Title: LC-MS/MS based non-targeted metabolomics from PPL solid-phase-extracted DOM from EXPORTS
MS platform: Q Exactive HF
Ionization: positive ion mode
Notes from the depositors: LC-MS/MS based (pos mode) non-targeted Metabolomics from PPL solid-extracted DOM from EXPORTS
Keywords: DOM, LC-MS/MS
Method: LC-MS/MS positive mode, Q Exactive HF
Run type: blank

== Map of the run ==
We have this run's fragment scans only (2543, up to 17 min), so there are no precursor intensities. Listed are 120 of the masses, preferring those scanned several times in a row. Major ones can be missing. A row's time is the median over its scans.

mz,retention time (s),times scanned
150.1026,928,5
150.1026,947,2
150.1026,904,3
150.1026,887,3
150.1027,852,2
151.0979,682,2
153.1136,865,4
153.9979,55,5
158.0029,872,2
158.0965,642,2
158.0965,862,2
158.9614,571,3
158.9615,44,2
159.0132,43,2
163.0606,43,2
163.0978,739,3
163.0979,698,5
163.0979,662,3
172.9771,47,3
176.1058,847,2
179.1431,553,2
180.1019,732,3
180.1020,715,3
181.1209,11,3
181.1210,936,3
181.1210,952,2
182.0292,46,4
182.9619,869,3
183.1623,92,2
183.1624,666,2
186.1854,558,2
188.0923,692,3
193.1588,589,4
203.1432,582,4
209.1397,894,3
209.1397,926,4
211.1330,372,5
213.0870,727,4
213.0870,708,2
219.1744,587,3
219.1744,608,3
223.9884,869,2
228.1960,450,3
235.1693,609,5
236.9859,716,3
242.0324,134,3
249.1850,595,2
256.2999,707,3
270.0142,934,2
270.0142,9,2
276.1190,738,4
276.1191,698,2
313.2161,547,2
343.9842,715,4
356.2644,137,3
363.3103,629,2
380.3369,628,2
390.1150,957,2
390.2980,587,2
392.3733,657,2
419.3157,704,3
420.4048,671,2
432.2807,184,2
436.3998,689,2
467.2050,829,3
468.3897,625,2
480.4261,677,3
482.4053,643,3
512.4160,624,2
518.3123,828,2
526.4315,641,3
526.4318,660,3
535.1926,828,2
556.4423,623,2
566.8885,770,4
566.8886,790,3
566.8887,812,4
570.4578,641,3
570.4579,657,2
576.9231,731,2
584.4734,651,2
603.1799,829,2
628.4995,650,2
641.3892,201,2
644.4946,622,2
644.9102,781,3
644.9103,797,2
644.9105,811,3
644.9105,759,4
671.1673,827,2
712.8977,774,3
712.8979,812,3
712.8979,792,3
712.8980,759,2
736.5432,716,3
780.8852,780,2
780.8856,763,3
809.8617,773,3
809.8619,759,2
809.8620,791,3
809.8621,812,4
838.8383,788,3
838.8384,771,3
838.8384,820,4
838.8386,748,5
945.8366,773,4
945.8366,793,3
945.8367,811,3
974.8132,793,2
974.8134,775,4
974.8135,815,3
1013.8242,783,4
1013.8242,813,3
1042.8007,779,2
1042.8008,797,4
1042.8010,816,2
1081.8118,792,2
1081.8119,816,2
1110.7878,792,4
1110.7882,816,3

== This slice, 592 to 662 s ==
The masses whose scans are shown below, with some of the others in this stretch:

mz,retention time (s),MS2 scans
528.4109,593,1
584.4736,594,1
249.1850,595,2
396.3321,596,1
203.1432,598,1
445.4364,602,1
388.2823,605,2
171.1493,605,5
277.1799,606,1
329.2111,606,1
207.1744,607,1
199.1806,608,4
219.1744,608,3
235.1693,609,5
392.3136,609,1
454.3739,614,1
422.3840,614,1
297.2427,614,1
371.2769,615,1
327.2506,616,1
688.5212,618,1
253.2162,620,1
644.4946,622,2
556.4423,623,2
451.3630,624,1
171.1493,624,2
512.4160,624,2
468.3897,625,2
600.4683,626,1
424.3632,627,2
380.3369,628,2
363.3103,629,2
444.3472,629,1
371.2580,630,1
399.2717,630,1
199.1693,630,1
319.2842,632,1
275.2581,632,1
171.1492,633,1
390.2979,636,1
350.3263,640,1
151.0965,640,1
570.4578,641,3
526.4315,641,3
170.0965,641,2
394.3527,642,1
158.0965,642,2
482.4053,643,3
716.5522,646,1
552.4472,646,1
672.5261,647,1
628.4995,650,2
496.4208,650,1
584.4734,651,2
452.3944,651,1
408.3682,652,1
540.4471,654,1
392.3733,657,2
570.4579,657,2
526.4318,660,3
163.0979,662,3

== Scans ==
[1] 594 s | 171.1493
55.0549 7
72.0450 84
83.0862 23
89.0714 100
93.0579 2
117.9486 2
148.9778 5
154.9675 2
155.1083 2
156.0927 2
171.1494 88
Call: Ion C9H19N2O+, likely [M+H]+ of C9H18N2O; structure open.
Ranked candidates for C9H18N2O [M+H]+: 3-Cyclohexyl-1,1-dimethylurea, CN(C)C(=O)NC1CCCCC1: 0.14; none of these: 0.86
Peak assignments: 171.1494: C9H19N2O+ (precursor); 89.0714: C3H9N2O+ (C6H10 lost); 83.0862: C6H11+ (C3H8N2O lost); 72.0450: C3H6NO+ (C6H13N lost); 55.0549: C4H7+ (C5H12N2O lost)

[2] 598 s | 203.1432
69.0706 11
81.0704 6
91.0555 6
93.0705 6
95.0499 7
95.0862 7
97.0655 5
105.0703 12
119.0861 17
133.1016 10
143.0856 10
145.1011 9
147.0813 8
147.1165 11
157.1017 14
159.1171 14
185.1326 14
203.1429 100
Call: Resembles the [M+H-2H2O]+ spectrum of Dihydrojasmonic Acid (CCCCCC1C(=O)CCC1CC(=O)O, m/z 177.1274); the precursor differs by +C2H2. (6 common, 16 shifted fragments) That gives C14H19O+. Suggests C2H2 more (two carbons and a double bond). The scaffold is a hypothesis.
Peak assignments: 203.1429: C14H19O+ (precursor); 185.1326: C14H17+ (H2O lost); 159.1171: C12H15+ (C2H4O lost); 157.1017: C12H13+ (C2H6O lost); 147.1165: C11H15+ (C3H4O lost); 147.0813: C10H11O+ (C4H8 lost); 145.1011: C11H13+ (C3H6O lost); 143.0856: C11H11+ (C3H8O lost); 133.1016: C10H13+ (C4H6O lost); 119.0861: C9H11+ (C5H8O lost); 105.0703: C8H9+ (C6H10O lost); 97.0655: C6H9O+ (C8H10 lost); 95.0862: C7H11+ (C7H8O lost); 95.0499: C6H7O+ (C8H12 lost); 93.0705: C7H9+ (C7H10O lost); 91.0555: C7H7+ (C7H12O lost); 81.0704: C6H9+ (C8H10O lost); 69.0706: C5H9+ (C9H10O lost)

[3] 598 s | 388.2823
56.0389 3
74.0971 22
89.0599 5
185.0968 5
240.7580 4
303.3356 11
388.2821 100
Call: Ion formula C22H39NNaO3+; adduct and structure open. Another ion of the same compound would help confirm this.
Peak assignments: 388.2821: C22H39NNaO3+ (precursor); 185.0968: C13H13O+; 74.0971: C4H12N+

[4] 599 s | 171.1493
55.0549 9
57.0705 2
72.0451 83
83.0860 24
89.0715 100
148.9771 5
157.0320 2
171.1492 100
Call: Ion C9H19N2O+, likely [M+H]+ of C9H18N2O; structure open.
Ranked candidates for C9H18N2O [M+H]+: 3-Cyclohexyl-1,1-dimethylurea, CN(C)C(=O)NC1CCCCC1: 0.14; none of these: 0.86
Peak assignments: 171.1492: C9H19N2O+ (precursor); 89.0715: C3H9N2O+ (C6H10 lost); 83.0860: C6H11+ (C3H8N2O lost); 72.0451: C3H6NO+ (C6H13N lost); 55.0549: C4H7+ (C5H12N2O lost)

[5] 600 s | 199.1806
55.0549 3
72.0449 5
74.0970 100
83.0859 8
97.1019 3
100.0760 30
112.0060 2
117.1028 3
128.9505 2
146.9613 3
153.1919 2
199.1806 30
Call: Ion C11H23N2O+, likely [M+H]+ of C11H22N2O; structure open. Class: Organic carbonic acids and derivatives.
Ranked candidates for C11H22N2O [M+H]+: 3-cyclohexyl-1,1-diethylurea, CCN(CC)C(=O)NC1CCCCC1: 0.20; none of these: 0.80
Peak assignments: 199.1806: C11H23N2O+ (precursor); 100.0760: C5H10NO+ (C6H13N lost); 83.0859: C6H11+ (C5H12N2O lost); 74.0970: C4H12N+ (C7H11NO lost); 72.0449: C3H6NO+ (C8H17N lost)

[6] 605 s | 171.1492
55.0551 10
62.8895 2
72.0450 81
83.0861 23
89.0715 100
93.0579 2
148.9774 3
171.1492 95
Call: Ion C9H19N2O+, likely [M+H]+ of C9H18N2O; structure open.
Ranked candidates for C9H18N2O [M+H]+: 3-Cyclohexyl-1,1-dimethylurea, CN(C)C(=O)NC1CCCCC1: 0.14; none of these: 0.86
Peak assignments: 171.1492: C9H19N2O+ (precursor); 89.0715: C3H9N2O+ (C6H10 lost); 83.0861: C6H11+ (C3H8N2O lost); 72.0450: C3H6NO+ (C6H13N lost); 55.0551: C4H7+ (C5H12N2O lost)

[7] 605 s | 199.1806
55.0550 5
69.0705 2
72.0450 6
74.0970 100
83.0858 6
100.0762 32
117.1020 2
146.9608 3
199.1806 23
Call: Ion C11H23N2O+, likely [M+H]+ of C11H22N2O; structure open. Class: Organic carbonic acids and derivatives.
Ranked candidates for C11H22N2O [M+H]+: 3-cyclohexyl-1,1-diethylurea, CCN(CC)C(=O)NC1CCCCC1: 0.20; none of these: 0.80
Peak assignments: 199.1806: C11H23N2O+ (precursor); 100.0762: C5H10NO+ (C6H13N lost); 83.0858: C6H11+ (C5H12N2O lost); 74.0970: C4H12N+ (C7H11NO lost); 72.0450: C3H6NO+ (C8H17N lost); 55.0550: C4H7+ (C7H16N2O lost)

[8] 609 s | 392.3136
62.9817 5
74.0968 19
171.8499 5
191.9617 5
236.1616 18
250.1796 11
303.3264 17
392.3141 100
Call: Ion formula C22H43NNaO3+; adduct and structure open. Another ion of the same compound would help confirm this.

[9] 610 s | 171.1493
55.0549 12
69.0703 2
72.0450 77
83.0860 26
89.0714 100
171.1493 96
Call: Ion C9H19N2O+, likely [M+H]+ of C9H18N2O; structure open.
Ranked candidates for C9H18N2O [M+H]+: 3-Cyclohexyl-1,1-dimethylurea, CN(C)C(=O)NC1CCCCC1: 0.14; none of these: 0.86
Peak assignments: 171.1493: C9H19N2O+ (precursor); 89.0714: C3H9N2O+ (C6H10 lost); 83.0860: C6H11+ (C3H8N2O lost); 72.0450: C3H6NO+ (C6H13N lost); 55.0549: C4H7+ (C5H12N2O lost)

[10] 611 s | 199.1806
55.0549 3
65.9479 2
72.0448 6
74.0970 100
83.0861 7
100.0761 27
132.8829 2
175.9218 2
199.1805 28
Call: Ion C11H23N2O+, likely [M+H]+ of C11H22N2O; structure open.
Ranked candidates for C11H22N2O [M+H]+: 3-cyclohexyl-1,1-diethylurea, CCN(CC)C(=O)NC1CCCCC1: 0.20; none of these: 0.80
Peak assignments: 199.1805: C11H23N2O+ (precursor); 100.0761: C5H10NO+ (C6H13N lost); 83.0861: C6H11+ (C5H12N2O lost); 74.0970: C4H12N+ (C7H11NO lost); 72.0448: C3H6NO+ (C8H17N lost)

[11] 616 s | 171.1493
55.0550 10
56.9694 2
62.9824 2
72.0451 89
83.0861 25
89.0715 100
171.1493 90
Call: Ion C9H19N2O+, likely [M+H]+ of C9H18N2O; structure open.
Ranked candidates for C9H18N2O [M+H]+: 3-Cyclohexyl-1,1-dimethylurea, CN(C)C(=O)NC1CCCCC1: 0.14; none of these: 0.86
Peak assignments: 171.1493: C9H19N2O+ (precursor); 89.0715: C3H9N2O+ (C6H10 lost); 83.0861: C6H11+ (C3H8N2O lost); 72.0451: C3H6NO+ (C6H13N lost); 55.0550: C4H7+ (C5H12N2O lost)

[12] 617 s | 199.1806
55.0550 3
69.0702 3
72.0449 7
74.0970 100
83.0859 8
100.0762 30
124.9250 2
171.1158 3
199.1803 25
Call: Ion C11H23N2O+, likely [M+H]+ of C11H22N2O; structure open. Class: Organic carbonic acids and derivatives.
Ranked candidates for C11H22N2O [M+H]+: 3-cyclohexyl-1,1-diethylurea, CCN(CC)C(=O)NC1CCCCC1: 0.20; none of these: 0.80
Peak assignments: 199.1803: C11H23N2O+ (precursor); 100.0762: C5H10NO+ (C6H13N lost); 83.0859: C6H11+ (C5H12N2O lost); 74.0970: C4H12N+ (C7H11NO lost); 72.0449: C3H6NO+ (C8H17N lost)

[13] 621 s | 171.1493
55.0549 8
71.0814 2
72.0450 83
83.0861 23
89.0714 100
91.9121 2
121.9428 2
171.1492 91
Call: Ion C9H19N2O+, likely [M+H]+ of C9H18N2O; structure open.
Ranked candidates for C9H18N2O [M+H]+: 3-Cyclohexyl-1,1-dimethylurea, CN(C)C(=O)NC1CCCCC1: 0.14; none of these: 0.86
Peak assignments: 171.1492: C9H19N2O+ (precursor); 89.0714: C3H9N2O+ (C6H10 lost); 83.0861: C6H11+ (C3H8N2O lost); 72.0450: C3H6NO+ (C6H13N lost); 55.0549: C4H7+ (C5H12N2O lost)

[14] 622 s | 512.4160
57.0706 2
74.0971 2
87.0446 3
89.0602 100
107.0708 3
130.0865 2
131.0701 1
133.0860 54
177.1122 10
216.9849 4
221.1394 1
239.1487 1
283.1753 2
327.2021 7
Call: Ion C26H58NO8+, likely [M+NH4]+ of C26H54O8; structure open. Class: Organooxygen compounds.
Ranked candidates for C26H54O8 [M+NH4]+: Dodecylheptaglycol, CCCCCCCCCCCCOCCOCCOCCOCCOCCOCCOCCO: 0.32; CCCCCCCCCCC(C)OCCOCCOCCOCCOCCOCCOCCO (in silico): 0.04; none of these: 0.64
Peak assignments: 327.2021: C14H31O8+ (C12H27N lost); 177.1122: C8H17O4+; 133.0860: C6H13O3+; 89.0602: C4H9O2+

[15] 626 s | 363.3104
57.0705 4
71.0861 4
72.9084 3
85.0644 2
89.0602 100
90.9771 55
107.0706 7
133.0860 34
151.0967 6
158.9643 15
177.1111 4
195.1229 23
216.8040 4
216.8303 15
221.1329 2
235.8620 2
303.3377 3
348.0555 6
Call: Ion C20H43O5+, likely [M+H]+ of C20H42O5; structure open. Class: Organooxygen compounds.
Peak assignments: 195.1229: C8H19O5+ (C12H24 lost); 151.0967: C6H15O4+; 107.0706: C4H11O3+; 71.0861: C5H11+; 57.0705: C4H9+

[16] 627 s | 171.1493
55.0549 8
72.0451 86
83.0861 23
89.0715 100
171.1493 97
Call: Ion C9H19N2O+, likely [M+H]+ of C9H18N2O; structure open.
Ranked candidates for C9H18N2O [M+H]+: 3-Cyclohexyl-1,1-dimethylurea, CN(C)C(=O)NC1CCCCC1: 0.14; none of these: 0.86
Peak assignments: 171.1493: C9H19N2O+ (precursor); 89.0715: C3H9N2O+ (C6H10 lost); 83.0861: C6H11+ (C3H8N2O lost); 72.0451: C3H6NO+ (C6H13N lost); 55.0549: C4H7+ (C5H12N2O lost)

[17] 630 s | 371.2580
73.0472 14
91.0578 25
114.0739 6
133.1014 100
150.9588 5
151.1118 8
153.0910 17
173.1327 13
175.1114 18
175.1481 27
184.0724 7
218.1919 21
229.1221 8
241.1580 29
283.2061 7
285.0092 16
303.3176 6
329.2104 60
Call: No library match. No confident formula.

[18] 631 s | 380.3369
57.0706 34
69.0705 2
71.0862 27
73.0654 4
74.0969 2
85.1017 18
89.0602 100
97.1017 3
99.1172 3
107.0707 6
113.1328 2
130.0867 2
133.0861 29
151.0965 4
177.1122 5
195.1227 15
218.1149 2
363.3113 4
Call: Elutes with scan 15, and the two masses fit one molecule, C20H42O5, as [M+H]+ there and [M+NH4]+ here. [M+NH4]+ of C20H42O5; probably 3,6,9,12-Tetraoxatetracosan-1-ol, CCCCCCCCCCCCOCCOCCOCCOCCO or a near isomer. Class: Organooxygen compounds.
Peak assignments: 363.3113: C20H43O5+ (NH3 lost); 195.1227: C8H19O5+ (C12H27N lost); 107.0707: C4H11O3+; 85.1017: C6H13+; 71.0862: C5H11+; 57.0706: C4H9+

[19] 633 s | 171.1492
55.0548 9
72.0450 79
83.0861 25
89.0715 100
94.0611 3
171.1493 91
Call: Ion C9H19N2O+, likely [M+H]+ of C9H18N2O; structure open.
Ranked candidates for C9H18N2O [M+H]+: 3-Cyclohexyl-1,1-dimethylurea, CN(C)C(=O)NC1CCCCC1: 0.14; none of these: 0.86
Peak assignments: 171.1493: C9H19N2O+ (precursor); 89.0715: C3H9N2O+ (C6H10 lost); 83.0861: C6H11+ (C3H8N2O lost); 72.0450: C3H6NO+ (C6H13N lost); 55.0548: C4H7+ (C5H12N2O lost)

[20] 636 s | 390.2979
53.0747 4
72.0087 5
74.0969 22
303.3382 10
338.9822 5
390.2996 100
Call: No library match. No confident formula.

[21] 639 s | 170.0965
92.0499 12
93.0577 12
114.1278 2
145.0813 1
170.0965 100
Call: Ion formula C12H12N+; adduct and structure open.
Peak assignments: 170.0965: C12H12N+ (precursor); 93.0577: C6H7N+•; 92.0499: C6H6N+ (C6H6 lost)

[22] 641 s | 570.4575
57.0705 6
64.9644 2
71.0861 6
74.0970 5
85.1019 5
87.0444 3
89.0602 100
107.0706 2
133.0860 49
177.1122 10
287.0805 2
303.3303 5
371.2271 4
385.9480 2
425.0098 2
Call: Ion C29H64NO9+, likely [M+NH4]+ of C29H60O9; structure open. Class: Organooxygen compounds.
Ranked candidates for C29H60O9 [M+NH4]+: CCCCCCCCCCCC(C)OCCOCCOCCOCCOCCOCCOCCOCCO: 0.26; CCCCCCCCCCCCCOCCOCCOCCOCCOCCOCCOCCOCCO: 0.14; CCCCCCCCCCC(CC)OCCOCCOCCOCCOCCOCCOCCOCCO (in silico): 0.04; CCCCCCC(CCCCCC)OCCOCCOCCOCCOCCOCCOCCOCCO (in silico): 0.03; none of these: 0.53
Peak assignments: 177.1122: C8H17O4+; 133.0860: C6H13O3+; 89.0602: C4H9O2+; 85.1019: C6H13+; 71.0861: C5H11+; 57.0705: C4H9+

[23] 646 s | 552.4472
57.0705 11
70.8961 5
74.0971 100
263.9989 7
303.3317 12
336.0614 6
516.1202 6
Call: Tentative composition C29H62NO8+. Another ion of the same compound would help confirm this.
Peak assignments: 74.0971: C4H12N+; 57.0705: C4H9+

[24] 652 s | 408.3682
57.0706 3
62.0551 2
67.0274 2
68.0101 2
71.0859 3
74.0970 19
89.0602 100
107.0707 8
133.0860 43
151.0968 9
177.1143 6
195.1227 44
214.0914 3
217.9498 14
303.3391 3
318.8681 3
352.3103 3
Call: Tentatively 2-[2-[2-(2-tetradecoxyethoxy)ethoxy]ethoxy]ethanol, CCCCCCCCCCCCCCOCCOCCOCCOCCO or a related isomer (C22H46O5, [M+NH4]+). Class: Organooxygen compounds.
Peak assignments: 195.1227: C8H19O5+; 151.0968: C6H15O4+; 107.0707: C4H11O3+

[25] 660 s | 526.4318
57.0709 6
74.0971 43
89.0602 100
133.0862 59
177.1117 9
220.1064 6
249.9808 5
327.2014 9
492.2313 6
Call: Tentative composition C27H60NO8+. Class: Organooxygen compounds.
Peak assignments: 57.0709: C4H9+

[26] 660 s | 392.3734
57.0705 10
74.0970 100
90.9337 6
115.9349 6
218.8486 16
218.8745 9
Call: Tentative composition C22H50NO4+. Class: Organooxygen compounds. This scan alone may not settle the call.
Peak assignments: 57.0705: C4H9+

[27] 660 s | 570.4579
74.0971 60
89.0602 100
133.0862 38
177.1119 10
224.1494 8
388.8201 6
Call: Tentative composition C29H64NO9+. Class: Organooxygen compounds.
Peak assignments: 224.1494: C9H22NO5+; 177.1119: C8H17O4+; 133.0862: C6H13O3+; 89.0602: C4H9O2+

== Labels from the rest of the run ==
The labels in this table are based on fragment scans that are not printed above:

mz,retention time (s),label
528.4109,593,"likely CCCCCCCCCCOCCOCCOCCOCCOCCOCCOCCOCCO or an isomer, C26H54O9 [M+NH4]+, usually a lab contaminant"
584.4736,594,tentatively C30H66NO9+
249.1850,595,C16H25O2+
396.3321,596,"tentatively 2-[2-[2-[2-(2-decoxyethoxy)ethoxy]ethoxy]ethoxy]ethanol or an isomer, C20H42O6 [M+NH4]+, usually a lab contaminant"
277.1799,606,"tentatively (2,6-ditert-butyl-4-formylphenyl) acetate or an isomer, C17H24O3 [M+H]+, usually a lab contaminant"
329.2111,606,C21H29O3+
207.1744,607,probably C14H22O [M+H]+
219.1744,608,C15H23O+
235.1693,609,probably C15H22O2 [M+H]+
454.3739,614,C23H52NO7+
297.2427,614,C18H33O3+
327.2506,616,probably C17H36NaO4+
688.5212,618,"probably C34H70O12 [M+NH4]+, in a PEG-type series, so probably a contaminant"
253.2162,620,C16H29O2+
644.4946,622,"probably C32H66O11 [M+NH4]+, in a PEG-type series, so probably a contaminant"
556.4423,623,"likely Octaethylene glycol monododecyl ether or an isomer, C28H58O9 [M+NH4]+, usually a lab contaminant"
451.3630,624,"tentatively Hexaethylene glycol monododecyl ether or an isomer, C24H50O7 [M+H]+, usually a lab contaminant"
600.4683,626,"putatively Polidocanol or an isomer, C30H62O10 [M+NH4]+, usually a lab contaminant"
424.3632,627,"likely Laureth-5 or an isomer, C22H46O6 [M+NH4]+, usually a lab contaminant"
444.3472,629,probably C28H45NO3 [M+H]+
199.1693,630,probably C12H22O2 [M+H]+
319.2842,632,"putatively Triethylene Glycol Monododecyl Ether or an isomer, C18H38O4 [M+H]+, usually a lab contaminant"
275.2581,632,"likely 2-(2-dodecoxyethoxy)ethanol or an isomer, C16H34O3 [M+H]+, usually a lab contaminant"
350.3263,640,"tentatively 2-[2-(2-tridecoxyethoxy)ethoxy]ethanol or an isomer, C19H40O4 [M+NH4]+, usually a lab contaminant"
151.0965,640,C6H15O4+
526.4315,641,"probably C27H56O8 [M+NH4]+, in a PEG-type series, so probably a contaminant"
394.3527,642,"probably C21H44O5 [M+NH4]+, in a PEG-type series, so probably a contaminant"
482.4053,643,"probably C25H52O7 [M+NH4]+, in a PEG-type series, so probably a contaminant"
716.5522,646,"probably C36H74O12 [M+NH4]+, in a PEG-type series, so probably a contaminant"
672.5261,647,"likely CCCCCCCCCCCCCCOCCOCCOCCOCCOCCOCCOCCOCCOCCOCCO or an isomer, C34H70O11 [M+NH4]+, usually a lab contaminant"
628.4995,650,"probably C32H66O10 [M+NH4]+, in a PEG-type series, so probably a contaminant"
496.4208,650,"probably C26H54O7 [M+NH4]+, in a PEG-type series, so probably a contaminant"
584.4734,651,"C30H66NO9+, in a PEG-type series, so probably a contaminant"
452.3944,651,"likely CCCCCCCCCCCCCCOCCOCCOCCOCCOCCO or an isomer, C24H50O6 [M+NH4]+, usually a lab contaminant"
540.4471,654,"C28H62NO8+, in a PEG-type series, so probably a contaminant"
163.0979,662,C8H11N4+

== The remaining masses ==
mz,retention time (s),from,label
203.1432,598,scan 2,C14H19O+
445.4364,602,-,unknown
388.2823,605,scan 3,probably C22H39NNaO3+
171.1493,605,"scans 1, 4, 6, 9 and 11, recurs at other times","probably C9H18N2O [M+H]+ (perhaps background, or a peak's tail)"
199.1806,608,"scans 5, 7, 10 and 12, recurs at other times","probably C11H22N2O [M+H]+ (perhaps background, or a peak's tail)"
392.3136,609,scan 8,probably C22H43NNaO3+
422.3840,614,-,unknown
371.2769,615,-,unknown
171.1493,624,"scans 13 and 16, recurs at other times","probably C9H18N2O [M+H]+ (perhaps background, or a peak's tail)"
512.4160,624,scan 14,"probably C26H54O8 [M+NH4]+, in a PEG-type series, so probably a contaminant"
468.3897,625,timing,"probably [M+NH4]+ of the molecule that gives 451.3630 (tentatively Hexaethylene glycol monododecyl ether or an isomer), usually a lab contaminant"
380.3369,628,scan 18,"likely 3,6,9,12-Tetraoxatetracosan-1-ol or an isomer, C20H42O5 [M+NH4]+, usually a lab contaminant"
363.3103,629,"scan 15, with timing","probably [M+H]+ of the molecule that gives 380.3369 (likely 3,6,9,12-Tetraoxatetracosan-1-ol or an isomer), usually a lab contaminant"
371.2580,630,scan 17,unknown
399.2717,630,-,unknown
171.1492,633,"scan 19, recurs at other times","probably C9H18N2O [M+H]+ (perhaps background, or a peak's tail)"
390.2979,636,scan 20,unknown
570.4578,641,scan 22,"probably C29H60O9 [M+NH4]+, in a PEG-type series, so probably a contaminant"
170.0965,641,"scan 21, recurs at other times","C12H12N+ (perhaps background, or a peak's tail)"
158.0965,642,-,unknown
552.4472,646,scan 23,tentatively C29H62NO8+
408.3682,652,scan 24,"tentatively 2-[2-[2-(2-tetradecoxyethoxy)ethoxy]ethoxy]ethanol or an isomer, C22H46O5 [M+NH4]+, usually a lab contaminant"
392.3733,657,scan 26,"tentatively C22H50NO4+, in a PEG-type series, so probably a contaminant"
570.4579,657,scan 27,"tentatively C29H64NO9+, in a PEG-type series, so probably a contaminant"
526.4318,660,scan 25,"tentatively C27H60NO8+, in a PEG-type series, so probably a contaminant"

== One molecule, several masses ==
- At 624 s, 2 masses probably come from one molecule, tentatively Hexaethylene glycol monododecyl ether or an isomer (C24H50O7), usually a lab contaminant: 451.3630 [M+H]+ and 468.3897 [M+NH4]+.
- At 628 s, 2 masses probably come from one molecule, likely 3,6,9,12-Tetraoxatetracosan-1-ol or an isomer (C20H42O5), usually a lab contaminant: 380.3369 [M+NH4]+ and 363.3103 [M+H]+.